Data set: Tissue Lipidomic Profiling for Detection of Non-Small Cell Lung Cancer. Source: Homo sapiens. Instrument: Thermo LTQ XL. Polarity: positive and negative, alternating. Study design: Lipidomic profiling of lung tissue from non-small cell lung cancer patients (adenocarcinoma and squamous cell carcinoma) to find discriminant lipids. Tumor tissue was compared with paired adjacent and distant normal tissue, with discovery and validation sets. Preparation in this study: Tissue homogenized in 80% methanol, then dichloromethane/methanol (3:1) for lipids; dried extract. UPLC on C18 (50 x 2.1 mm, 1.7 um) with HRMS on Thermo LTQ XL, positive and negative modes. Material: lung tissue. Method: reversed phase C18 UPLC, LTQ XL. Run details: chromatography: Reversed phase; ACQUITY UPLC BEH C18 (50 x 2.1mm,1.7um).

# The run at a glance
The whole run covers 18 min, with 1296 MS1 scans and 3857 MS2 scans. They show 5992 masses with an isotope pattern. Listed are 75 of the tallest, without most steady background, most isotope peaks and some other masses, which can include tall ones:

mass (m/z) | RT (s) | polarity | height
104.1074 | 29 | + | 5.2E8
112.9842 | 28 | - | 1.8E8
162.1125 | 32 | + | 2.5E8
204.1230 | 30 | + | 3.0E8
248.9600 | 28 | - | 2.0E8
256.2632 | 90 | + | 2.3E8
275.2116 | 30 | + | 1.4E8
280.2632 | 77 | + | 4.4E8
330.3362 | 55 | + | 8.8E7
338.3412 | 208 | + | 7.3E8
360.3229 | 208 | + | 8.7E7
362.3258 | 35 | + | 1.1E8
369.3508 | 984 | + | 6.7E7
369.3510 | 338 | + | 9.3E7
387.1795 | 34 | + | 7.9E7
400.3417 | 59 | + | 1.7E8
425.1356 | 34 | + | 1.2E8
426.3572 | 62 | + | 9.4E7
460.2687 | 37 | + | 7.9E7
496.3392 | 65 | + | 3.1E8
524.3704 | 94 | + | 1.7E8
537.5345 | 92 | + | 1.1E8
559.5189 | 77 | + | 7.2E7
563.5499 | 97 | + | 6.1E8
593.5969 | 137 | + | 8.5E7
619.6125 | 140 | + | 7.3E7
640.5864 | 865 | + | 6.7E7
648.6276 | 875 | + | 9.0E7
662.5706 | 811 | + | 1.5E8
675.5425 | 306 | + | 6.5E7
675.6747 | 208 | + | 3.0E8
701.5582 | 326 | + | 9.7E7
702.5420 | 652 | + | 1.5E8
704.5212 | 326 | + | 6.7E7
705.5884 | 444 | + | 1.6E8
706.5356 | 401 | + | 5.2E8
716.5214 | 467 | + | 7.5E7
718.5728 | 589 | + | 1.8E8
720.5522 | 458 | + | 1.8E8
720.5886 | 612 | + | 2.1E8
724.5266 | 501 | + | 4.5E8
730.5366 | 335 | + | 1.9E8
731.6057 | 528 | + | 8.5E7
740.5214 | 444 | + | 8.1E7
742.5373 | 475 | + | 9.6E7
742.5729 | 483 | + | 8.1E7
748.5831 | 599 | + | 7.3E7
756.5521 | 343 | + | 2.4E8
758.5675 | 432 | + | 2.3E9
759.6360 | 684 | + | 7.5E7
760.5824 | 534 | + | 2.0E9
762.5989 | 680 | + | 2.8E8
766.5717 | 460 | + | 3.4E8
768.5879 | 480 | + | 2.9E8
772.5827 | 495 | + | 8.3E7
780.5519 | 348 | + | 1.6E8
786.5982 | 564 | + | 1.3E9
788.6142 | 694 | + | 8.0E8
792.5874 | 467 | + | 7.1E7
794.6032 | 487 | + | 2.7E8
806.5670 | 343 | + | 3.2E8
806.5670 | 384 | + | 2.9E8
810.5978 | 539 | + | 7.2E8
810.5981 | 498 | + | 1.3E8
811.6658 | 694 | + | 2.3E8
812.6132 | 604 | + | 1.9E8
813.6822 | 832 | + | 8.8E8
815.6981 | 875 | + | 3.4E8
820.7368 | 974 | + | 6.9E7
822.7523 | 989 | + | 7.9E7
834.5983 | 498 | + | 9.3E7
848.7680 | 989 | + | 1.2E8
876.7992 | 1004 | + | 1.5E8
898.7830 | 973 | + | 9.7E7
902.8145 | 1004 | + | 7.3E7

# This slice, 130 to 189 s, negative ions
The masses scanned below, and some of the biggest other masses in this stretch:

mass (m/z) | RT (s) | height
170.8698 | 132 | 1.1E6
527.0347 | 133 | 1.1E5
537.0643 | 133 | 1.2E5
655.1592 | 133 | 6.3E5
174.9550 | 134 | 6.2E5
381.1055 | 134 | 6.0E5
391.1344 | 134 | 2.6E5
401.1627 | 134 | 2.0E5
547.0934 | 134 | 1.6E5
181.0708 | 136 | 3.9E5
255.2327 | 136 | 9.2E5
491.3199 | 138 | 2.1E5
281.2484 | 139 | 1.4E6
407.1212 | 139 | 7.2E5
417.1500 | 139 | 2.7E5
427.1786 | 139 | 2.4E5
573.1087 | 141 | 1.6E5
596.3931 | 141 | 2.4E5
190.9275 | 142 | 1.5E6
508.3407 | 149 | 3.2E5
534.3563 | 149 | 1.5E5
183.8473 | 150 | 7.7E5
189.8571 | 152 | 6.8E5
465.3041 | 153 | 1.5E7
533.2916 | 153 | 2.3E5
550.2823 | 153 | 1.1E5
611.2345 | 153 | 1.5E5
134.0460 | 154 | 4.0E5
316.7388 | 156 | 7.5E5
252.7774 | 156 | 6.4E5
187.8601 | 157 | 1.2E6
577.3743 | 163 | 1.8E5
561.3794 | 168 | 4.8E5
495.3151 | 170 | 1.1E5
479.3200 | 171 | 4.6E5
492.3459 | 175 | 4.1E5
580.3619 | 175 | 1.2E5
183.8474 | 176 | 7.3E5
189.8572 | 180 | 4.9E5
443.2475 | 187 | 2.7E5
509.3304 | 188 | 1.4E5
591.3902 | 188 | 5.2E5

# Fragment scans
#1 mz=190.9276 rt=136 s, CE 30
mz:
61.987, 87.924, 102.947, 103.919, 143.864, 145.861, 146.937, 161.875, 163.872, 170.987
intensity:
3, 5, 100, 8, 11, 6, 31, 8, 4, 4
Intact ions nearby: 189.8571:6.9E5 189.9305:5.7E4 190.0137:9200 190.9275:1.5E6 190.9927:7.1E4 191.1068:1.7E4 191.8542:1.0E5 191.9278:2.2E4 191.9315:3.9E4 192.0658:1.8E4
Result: Likely inorganic or metal-containing ion.

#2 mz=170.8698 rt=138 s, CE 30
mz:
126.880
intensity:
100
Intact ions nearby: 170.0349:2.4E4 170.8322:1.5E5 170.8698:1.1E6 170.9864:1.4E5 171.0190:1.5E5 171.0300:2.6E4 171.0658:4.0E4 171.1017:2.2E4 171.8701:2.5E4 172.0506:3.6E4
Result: Likely inorganic or metal-containing ion.

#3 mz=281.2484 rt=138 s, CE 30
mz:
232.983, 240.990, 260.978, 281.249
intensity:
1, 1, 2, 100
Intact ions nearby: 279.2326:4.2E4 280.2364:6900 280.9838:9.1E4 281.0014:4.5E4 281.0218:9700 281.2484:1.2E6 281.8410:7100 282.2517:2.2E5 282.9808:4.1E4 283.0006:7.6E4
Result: Ion formula C18H33O2-; adduct and structure open.

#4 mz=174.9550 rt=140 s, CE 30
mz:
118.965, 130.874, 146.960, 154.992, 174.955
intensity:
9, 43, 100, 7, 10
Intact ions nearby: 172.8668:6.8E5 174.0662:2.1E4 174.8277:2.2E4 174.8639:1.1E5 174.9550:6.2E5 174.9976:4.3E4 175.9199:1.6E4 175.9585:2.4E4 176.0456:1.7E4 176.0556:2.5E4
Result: Likely inorganic or metal-containing ion.

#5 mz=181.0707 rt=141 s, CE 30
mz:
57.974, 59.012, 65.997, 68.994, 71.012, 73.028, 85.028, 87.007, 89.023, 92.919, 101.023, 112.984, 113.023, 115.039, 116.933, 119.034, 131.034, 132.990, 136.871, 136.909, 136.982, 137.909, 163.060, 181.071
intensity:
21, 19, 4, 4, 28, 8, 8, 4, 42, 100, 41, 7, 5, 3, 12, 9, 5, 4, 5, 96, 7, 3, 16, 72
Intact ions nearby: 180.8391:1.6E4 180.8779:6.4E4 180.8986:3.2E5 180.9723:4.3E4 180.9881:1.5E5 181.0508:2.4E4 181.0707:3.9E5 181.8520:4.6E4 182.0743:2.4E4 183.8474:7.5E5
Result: Ion formula C6H13O6-; adduct and structure open. The spectrum may be mixed.

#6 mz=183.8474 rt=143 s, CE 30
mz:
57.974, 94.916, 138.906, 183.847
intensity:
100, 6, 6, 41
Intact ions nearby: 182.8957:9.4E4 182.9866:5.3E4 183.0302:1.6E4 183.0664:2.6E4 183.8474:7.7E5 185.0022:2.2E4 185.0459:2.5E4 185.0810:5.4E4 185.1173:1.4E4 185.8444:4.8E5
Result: Likely inorganic or metal-containing ion.

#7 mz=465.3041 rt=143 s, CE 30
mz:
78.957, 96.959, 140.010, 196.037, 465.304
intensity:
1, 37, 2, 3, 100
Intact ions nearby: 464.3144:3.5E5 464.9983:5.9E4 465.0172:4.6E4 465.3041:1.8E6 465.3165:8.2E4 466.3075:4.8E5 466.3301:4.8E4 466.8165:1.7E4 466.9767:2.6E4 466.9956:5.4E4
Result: Ion formula C27H45O4S-; adduct and structure open.

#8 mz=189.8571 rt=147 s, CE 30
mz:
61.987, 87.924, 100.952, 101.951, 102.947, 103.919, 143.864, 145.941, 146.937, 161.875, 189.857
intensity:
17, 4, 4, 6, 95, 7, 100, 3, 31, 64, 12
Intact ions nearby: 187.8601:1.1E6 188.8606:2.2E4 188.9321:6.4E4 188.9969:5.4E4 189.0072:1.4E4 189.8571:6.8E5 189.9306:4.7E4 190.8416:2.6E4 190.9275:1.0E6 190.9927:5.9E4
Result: Likely inorganic or metal-containing ion.

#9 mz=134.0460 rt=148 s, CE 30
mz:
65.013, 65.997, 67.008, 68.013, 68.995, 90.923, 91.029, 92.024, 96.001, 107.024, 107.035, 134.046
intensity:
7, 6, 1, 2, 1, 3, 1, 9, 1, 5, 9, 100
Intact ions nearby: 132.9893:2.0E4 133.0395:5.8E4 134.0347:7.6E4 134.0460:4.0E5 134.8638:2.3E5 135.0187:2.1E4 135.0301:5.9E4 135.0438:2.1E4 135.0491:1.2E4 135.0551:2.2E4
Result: Precursor loses HCN to 107.035. Fragments with one fitting formula: 107.035 C3H7O4-.

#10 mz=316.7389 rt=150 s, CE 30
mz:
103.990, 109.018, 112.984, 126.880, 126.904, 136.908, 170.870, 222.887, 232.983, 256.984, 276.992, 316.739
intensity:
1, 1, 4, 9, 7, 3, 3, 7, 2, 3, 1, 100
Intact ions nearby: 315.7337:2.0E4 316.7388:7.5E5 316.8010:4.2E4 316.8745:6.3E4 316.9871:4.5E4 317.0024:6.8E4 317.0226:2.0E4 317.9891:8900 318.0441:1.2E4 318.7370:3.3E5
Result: Likely inorganic or metal-containing ion.

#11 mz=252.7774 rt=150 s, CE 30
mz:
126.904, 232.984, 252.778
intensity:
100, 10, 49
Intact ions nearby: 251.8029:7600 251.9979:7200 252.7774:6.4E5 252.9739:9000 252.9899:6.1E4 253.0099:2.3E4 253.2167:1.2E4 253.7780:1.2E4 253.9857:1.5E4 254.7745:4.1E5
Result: Likely inorganic or metal-containing ion.

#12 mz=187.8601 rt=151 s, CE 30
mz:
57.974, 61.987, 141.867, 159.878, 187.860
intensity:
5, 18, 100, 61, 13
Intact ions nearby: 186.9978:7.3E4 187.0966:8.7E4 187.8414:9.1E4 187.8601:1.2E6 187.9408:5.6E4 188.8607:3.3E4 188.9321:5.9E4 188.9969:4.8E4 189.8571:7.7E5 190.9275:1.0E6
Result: Likely inorganic or metal-containing ion.

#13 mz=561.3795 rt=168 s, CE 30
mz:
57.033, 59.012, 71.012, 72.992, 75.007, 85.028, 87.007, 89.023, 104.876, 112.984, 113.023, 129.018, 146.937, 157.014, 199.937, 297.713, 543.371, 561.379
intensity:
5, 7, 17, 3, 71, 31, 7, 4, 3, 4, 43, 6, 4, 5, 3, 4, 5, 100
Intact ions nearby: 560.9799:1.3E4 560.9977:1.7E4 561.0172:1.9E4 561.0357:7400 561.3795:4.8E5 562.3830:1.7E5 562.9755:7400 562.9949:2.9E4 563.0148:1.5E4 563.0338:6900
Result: C33H53O7-; most likely C33H54O7 as [M-H]-. No structure assigned.

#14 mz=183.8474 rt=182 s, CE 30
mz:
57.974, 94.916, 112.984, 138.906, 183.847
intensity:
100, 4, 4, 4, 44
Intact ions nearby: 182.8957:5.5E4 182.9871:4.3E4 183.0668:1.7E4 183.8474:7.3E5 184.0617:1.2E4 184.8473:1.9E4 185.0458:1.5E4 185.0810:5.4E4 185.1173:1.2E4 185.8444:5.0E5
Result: Likely inorganic or metal-containing ion.

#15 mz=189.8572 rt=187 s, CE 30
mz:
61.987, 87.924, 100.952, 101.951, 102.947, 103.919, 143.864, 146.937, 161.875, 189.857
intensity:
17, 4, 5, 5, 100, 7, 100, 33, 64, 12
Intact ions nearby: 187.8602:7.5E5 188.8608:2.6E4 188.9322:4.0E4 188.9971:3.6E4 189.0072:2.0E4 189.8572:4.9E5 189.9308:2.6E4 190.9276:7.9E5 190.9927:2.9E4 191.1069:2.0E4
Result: Likely inorganic or metal-containing ion.

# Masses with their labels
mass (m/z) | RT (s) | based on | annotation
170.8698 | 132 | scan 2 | probably an inorganic or metal-containing ion
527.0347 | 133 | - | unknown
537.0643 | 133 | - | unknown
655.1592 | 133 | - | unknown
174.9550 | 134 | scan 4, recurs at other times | probably an inorganic or metal-containing ion (perhaps background, or a peak's tail)
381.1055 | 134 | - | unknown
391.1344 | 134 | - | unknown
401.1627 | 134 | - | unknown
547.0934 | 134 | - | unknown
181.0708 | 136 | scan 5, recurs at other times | probably C6H13O6- (the spectrum may be mixed) (perhaps background, or a peak's tail)
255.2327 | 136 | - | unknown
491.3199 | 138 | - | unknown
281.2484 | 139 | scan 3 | probably C18H33O2-
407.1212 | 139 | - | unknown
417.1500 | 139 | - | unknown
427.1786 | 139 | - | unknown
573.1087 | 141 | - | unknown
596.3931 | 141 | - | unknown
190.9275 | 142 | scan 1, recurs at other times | probably an inorganic or metal-containing ion (perhaps background, or a peak's tail)
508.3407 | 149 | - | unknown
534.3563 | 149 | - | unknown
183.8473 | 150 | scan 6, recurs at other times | probably an inorganic or metal-containing ion (perhaps background, or a peak's tail)
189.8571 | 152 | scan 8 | probably an inorganic or metal-containing ion
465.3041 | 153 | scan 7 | probably C27H45O4S-
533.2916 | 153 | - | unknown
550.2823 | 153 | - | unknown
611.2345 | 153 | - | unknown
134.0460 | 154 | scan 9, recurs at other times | unknown (perhaps background, or a peak's tail)
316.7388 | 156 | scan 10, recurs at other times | probably an inorganic or metal-containing ion (perhaps background, or a peak's tail)
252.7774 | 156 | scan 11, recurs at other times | probably an inorganic or metal-containing ion (perhaps background, or a peak's tail)
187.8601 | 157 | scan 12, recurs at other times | probably an inorganic or metal-containing ion (perhaps background, or a peak's tail)
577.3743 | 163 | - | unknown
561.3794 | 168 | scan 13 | probably C33H54O7 [M-H]-
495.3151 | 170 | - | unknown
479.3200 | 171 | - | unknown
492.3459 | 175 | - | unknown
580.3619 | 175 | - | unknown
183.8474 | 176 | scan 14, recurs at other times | probably an inorganic or metal-containing ion (perhaps background, or a peak's tail)
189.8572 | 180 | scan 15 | probably an inorganic or metal-containing ion
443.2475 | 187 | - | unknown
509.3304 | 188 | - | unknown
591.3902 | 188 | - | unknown